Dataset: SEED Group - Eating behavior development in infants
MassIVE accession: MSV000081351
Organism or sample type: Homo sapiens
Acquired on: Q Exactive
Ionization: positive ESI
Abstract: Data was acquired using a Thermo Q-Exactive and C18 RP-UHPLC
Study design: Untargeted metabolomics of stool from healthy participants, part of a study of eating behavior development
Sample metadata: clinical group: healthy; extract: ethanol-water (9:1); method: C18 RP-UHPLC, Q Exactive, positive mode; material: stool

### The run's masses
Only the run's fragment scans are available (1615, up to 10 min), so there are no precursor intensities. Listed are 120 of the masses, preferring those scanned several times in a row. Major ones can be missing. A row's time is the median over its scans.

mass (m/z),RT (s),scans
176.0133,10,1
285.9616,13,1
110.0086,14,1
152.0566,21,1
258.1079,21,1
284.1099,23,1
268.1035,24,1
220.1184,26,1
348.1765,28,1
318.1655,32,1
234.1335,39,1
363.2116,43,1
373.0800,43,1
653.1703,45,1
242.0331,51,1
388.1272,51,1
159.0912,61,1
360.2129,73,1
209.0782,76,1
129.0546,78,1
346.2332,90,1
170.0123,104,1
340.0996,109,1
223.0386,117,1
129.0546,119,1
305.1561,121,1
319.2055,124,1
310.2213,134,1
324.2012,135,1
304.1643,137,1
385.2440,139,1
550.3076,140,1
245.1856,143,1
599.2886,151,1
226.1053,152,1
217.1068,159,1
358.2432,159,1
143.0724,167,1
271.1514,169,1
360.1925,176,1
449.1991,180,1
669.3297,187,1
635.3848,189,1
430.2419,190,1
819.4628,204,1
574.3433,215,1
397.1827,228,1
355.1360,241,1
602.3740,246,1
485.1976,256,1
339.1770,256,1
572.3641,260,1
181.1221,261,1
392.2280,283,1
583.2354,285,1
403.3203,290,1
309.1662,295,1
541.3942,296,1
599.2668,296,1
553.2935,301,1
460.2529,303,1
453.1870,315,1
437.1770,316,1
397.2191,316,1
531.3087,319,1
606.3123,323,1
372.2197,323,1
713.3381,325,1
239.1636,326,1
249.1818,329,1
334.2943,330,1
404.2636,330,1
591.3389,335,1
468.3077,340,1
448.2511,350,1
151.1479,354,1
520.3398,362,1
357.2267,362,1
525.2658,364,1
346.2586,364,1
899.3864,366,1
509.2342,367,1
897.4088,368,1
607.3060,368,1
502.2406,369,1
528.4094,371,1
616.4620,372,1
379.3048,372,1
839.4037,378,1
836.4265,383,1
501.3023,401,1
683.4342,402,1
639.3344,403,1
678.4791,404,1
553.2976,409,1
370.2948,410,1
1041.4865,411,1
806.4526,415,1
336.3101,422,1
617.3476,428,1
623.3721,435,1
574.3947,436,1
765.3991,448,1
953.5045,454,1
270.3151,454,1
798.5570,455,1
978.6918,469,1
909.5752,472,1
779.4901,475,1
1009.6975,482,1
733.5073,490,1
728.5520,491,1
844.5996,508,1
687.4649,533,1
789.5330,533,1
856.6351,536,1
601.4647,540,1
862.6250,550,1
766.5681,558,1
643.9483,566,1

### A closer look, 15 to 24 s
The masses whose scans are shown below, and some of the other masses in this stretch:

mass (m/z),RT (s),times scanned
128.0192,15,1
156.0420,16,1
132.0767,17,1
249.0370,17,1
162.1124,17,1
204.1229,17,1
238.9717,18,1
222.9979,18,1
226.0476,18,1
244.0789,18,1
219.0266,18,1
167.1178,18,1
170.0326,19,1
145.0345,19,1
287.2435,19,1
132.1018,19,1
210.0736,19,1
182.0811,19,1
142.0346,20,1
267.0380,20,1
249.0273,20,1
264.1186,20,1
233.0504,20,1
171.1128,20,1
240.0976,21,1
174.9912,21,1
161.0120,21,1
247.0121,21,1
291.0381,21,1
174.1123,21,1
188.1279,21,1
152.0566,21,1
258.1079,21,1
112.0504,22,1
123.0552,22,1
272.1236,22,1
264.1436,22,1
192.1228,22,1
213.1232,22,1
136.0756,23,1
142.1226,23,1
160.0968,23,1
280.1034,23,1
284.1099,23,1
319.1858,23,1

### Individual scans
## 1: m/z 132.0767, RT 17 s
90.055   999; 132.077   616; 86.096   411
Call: Likely Creatine, CN(CC(=O)O)C(=N)N (C4H9N3O2, [M+H]+). Confidence 0.89. Class: Carboxylic acids and derivatives.
Chance of each structure for C4H9N3O2 [M+H]+:
- Creatine, CN(CC(=O)O)C(=N)N (0.89)
- not listed (0.11)
Peaks:
- 90.055 = C3H8NO2+
- 132.077 = precursor

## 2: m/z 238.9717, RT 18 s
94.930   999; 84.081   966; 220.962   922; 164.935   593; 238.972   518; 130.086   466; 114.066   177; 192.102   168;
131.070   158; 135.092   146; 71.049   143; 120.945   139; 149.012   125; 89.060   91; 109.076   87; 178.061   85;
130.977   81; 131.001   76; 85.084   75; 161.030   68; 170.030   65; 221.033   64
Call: Mass differences fit H2O to 220.962. Formula: undetermined. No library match.

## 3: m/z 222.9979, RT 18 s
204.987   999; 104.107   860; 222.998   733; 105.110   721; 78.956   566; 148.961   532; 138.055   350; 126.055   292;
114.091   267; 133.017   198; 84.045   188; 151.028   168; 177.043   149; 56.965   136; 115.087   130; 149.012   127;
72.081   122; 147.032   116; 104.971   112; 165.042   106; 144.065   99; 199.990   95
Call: Mass differences fit H2O to 204.987. Formula: undetermined. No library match.

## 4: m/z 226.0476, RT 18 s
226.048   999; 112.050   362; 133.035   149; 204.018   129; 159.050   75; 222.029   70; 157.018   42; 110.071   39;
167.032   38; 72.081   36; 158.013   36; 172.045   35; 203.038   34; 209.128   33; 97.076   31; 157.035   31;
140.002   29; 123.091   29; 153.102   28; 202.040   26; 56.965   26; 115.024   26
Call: Low-mass fragments fit 112.050 C4H6N3O+, 110.071 C5H8N3+, 97.076 C5H9N2+, 72.081 C4H10N+. Formula: undetermined. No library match.

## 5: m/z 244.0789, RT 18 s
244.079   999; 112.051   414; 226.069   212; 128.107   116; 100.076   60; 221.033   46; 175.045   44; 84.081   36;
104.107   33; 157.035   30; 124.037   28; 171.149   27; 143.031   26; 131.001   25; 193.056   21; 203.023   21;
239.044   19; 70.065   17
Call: Tentative composition C8H15NNaO6+. A better scan would help confirm this.

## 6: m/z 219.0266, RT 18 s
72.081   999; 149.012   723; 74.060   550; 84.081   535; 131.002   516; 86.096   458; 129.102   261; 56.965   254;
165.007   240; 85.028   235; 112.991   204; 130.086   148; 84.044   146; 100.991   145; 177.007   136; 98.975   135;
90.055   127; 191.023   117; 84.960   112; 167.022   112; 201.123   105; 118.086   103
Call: Low-mass fragments fit 90.055 C3H8NO2+, 85.028 C4H5O2+, 84.044 C4H6NO+, 74.060 C3H8NO+. Formula: undetermined. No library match.

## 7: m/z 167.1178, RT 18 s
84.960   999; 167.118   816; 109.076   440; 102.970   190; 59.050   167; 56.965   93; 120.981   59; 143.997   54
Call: Tentative composition C9H15N2O+.

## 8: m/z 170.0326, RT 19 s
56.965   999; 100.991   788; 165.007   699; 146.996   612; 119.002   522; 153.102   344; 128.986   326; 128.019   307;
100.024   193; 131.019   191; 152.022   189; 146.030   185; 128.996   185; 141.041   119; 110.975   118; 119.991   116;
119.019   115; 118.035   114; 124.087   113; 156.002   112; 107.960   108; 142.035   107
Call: Comes out with scan 1, and the two masses fit one molecule, C4H9N3O2, as [M+H]+ there and [M+K]+ here. The ion is then C4H9KN3O2+.

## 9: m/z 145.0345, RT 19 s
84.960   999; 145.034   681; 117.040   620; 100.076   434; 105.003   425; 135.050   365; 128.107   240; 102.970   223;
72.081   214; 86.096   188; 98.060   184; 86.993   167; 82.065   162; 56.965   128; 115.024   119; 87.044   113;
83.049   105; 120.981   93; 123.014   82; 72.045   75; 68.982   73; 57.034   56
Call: Mass differences fit CO to 117.040, CH2O to 115.024. Formula: undetermined. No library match.

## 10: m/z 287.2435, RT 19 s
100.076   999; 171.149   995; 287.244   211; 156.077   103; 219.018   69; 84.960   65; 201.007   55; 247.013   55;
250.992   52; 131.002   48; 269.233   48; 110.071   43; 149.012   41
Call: Likely N1,N12-Diacetylspermine, CC(=O)NCCCNCCCCNCCCNC(C)=O (C14H30N4O2, [M+H]+). Confidence 0.70. Class: Carboximidic acids and derivatives.
Chance of each structure for C14H30N4O2 [M+H]+:
- N1,N12-Diacetylspermine, CC(=O)NCCCNCCCCNCCCNC(C)=O (0.70)
- not listed (0.30)
Peaks:
- 100.076 = C5H10NO+ from *CCCNC(C)=O
- 110.071 = C5H8N3+
- 156.077 = C6H10N3O2+
- 171.149 = C9H19N2O+ from *CCCCNCCCNC(C)=O
- 269.233 = C14H29N4O+
- 287.244 = precursor

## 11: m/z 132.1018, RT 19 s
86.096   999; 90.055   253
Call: [M+H]+ of C6H13NO2; a weak lead is Leucine, CC(C)CC(N)C(=O)O or something close to it. Confidence 0.55. Class: Carboxylic acids and derivatives.
Peaks:
- 86.096 = C5H12N+
- 90.055 = C3H8NO2+

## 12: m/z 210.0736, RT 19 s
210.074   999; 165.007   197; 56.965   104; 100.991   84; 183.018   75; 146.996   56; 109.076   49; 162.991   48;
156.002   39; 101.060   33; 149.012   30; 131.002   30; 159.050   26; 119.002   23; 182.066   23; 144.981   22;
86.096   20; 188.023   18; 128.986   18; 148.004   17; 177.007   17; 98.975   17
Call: Tentative composition C8H13NNaO4+. Another ion of the same compound would help confirm this.

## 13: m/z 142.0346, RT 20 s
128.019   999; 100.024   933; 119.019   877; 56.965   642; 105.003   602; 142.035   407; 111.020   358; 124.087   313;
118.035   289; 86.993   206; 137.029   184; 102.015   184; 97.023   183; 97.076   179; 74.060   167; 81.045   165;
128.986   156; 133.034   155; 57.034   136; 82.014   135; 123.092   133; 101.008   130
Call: Probably not a sample metabolite as such: magnesium adduct ion, MgC4H8NO3+. Confidence 0.70.

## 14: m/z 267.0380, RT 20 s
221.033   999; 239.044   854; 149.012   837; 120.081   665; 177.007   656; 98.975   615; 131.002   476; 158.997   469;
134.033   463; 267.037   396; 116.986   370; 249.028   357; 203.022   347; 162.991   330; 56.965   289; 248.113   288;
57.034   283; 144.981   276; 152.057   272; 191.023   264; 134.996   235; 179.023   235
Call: Mass differences fit H2O to 249.028, CO to 239.044, CH2O2 to 221.033, CH2O2 + H2O to 203.022. Low-mass fragments fit 57.034 C3H5O+. Ranked ion formulas (unconfirmed): C7H17KO6P+, score 0.31. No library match.

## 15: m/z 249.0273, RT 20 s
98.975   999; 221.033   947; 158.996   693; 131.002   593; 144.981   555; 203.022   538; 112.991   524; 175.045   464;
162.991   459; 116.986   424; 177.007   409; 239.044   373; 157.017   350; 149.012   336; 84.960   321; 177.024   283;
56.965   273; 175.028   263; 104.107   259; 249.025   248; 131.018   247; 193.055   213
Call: Probably not a sample metabolite as such: calcium adduct ion, CaC7H13O7+. A better scan would help confirm this. Confidence 0.88.

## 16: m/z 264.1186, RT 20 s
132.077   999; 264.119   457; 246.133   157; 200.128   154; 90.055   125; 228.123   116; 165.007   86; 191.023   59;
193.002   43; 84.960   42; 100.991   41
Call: The ion is C9H18N3O6+. Another ion of the same compound would help confirm this. Confidence 0.92.
Peaks:
- 90.055 = C3H8NO2+
- 132.077 = C4H10N3O2+
- 264.119 = precursor

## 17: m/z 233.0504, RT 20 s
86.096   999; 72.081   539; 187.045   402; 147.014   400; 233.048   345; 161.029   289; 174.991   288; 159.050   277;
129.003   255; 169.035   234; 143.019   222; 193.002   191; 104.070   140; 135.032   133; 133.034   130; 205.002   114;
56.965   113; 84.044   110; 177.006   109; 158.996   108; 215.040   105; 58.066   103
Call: Mass differences fit H2O to 215.040, CH2O2 to 187.045, CH2O2 + H2O to 169.035, C2H2O3 to 159.050. Formula: undetermined. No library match.

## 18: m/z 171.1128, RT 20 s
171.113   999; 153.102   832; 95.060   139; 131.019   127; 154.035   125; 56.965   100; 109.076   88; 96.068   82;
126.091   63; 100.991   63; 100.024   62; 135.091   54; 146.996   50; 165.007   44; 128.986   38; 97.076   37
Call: C8H15N2O2+; most likely C8H14N2O2 as [M+H]+. No structure assigned. Confidence 0.93.
Chance of each structure for C8H14N2O2 [M+H]+:
- CC(O)C(O)Cc1cncn1C (in silico) (0.06)
- 1-(1-methylimidazol-2-yl)butane-2,3-diol, CC(O)C(O)Cc1nccn1C (0.05)
- not listed (0.89)
Peaks:
- 95.060 = C5H7N2+
- 97.076 = C5H9N2+
- 109.076 = C6H9N2+
- 126.091 = C7H12NO+
- 135.091 = C8H11N2+
- 153.102 = C8H13N2O+
- 171.113 = precursor

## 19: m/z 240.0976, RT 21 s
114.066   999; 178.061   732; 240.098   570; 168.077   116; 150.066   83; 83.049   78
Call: Tentative composition C10H14N3O4+. Confidence 0.67.
Peaks:
- 83.049 = C5H7O+
- 114.066 = C4H8N3O+
- 150.066 = C7H8N3O+
- 168.077 = C7H10N3O2+
- 178.061 = C8H8N3O2+
- 240.098 = precursor

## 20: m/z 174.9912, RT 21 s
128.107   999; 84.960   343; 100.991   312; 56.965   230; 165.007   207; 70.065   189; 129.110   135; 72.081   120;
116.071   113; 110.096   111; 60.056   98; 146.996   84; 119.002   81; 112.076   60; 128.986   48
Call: Mass differences fit C2H2O3 to 100.991. Formula: undetermined. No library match.

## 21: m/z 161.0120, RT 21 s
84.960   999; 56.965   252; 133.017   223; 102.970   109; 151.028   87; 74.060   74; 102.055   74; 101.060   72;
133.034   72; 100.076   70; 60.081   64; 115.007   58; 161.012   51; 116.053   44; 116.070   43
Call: Reads as metal adduct ion. Confidence 0.52.

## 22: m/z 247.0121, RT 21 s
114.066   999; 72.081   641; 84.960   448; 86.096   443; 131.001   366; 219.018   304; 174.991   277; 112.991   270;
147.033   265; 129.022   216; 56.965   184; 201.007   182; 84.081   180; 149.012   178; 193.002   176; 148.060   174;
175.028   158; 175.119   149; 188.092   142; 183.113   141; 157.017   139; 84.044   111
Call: Probably not a sample metabolite as such: calcium adduct ion, CaC7H11O7+. Confidence 0.59.

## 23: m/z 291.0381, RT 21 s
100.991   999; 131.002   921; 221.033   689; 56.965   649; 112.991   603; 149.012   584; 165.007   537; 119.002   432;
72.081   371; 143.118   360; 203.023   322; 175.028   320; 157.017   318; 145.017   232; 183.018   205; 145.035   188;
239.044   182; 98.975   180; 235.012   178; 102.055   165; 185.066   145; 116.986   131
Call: Low-mass fragments fit 102.055 C4H8NO2+, 72.081 C4H10N+. Formula: undetermined. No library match.

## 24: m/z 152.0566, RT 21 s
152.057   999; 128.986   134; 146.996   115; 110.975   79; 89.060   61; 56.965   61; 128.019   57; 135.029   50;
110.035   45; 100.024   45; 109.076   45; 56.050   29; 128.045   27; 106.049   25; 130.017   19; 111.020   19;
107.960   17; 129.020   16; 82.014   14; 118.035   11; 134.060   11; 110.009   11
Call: Tentative composition C5H6N5O+. Possibly formed in the source.

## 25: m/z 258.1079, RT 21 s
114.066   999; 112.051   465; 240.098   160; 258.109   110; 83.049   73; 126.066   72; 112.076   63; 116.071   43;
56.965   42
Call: [M+H]+ of C10H15N3O5; a weak lead is CC1(O)C(O)C(CO)OC1n1ccc(=O)nc1N or something close to it. Confidence 0.51.
Peaks:
- 83.049 = C5H7O+
- 112.051 = C4H6N3O+
- 112.076 = C6H10NO+
- 114.066 = C4H8N3O+
- 126.066 = C5H8N3O+
- 240.098 = C10H14N3O4+
- 258.109 = precursor

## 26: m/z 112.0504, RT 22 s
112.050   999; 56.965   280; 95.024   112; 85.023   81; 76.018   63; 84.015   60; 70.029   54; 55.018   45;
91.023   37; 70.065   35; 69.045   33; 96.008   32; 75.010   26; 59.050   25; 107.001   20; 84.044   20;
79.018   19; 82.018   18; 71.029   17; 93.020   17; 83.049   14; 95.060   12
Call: C4H6N3O+; most likely C4H5N3O as [M+H]+. No structure assigned.

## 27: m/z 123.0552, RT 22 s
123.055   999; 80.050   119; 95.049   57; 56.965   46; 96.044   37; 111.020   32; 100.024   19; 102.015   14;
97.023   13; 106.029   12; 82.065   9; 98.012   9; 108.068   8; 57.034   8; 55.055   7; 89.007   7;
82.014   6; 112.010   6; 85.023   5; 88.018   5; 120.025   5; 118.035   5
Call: [M+H]+ of C6H6N2O; a weak lead is Nicotinamide, NC(=O)c1cccnc1 or something close to it.

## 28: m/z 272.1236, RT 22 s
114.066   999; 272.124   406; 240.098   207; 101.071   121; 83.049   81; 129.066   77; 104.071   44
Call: The ion is C11H18N3O5+. Confidence 0.90. Class: Carboxylic acids and derivatives.
Peaks:
- 83.049 = C5H7O+
- 101.071 = C4H9N2O+
- 104.071 = C4H10NO2+
- 114.066 = C4H8N3O+
- 129.066 = C5H9N2O2+
- 240.098 = C10H14N3O4+
- 272.124 = precursor

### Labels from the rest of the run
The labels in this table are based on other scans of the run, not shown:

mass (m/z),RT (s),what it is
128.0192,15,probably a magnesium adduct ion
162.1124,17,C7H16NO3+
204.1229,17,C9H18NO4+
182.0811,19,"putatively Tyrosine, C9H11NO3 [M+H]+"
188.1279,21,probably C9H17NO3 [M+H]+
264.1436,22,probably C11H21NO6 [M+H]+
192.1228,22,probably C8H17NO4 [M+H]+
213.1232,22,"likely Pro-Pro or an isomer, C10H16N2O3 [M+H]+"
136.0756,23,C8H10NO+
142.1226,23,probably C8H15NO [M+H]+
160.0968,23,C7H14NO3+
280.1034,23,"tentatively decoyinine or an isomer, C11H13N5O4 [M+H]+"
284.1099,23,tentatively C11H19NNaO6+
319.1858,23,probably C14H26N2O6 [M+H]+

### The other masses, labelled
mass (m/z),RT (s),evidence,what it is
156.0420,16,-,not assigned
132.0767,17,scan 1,"likely Creatine, C4H9N3O2 [M+H]+"
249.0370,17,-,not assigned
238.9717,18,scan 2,not assigned
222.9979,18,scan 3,not assigned
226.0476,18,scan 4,not assigned
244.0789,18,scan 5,tentatively C8H15NNaO6+
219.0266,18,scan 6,not assigned
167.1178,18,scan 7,tentatively C9H15N2O+
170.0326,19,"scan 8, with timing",probably [M+K]+ of the molecule that gives 132.0767 (likely Creatine)
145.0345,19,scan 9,not assigned
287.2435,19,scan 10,"likely N1,N12-Diacetylspermine, C14H30N4O2 [M+H]+"
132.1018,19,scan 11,"tentatively Leucine or an isomer, C6H13NO2 [M+H]+"
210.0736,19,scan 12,tentatively C8H13NNaO4+
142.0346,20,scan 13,probably a magnesium adduct ion
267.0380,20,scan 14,not assigned
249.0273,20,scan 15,probably a calcium adduct ion
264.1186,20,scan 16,probably C9H18N3O6+
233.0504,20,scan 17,not assigned
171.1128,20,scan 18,probably C8H14N2O2 [M+H]+
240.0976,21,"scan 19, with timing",probably [M+H-H2O]+ of the molecule that gives 258.1079 (tentatively CC1(O)C(O)C(CO)OC1n1ccc(=O)nc1N or an isomer)
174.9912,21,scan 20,not assigned
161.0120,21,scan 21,probably a metal adduct ion
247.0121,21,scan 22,probably a calcium adduct ion
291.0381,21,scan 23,not assigned
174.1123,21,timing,probably [M+H-H2O]+ of the molecule that gives 192.1228 (C8H17NO4)
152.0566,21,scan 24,tentatively C5H6N5O+
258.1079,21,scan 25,"tentatively CC1(O)C(O)C(CO)OC1n1ccc(=O)nc1N or an isomer, C10H15N3O5 [M+H]+"
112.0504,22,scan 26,probably C4H5N3O [M+H]+
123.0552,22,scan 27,"tentatively Nicotinamide or an isomer, C6H6N2O [M+H]+"
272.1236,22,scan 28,C11H18N3O5+

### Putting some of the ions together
- At 17 s, 2 masses probably come from one molecule, likely Creatine (C4H9N3O2): 132.0767 [M+H]+ and 170.0326 [M+K]+.
- At 21 s, 2 masses probably come from one molecule, tentatively CC1(O)C(O)C(CO)OC1n1ccc(=O)nc1N or an isomer (C10H15N3O5): 258.1079 [M+H]+ and 240.0976 [M+H-H2O]+.
- At 22 s, 2 masses probably come from one molecule, C8H17NO4: 192.1228 [M+H]+ and 174.1123 [M+H-H2O]+.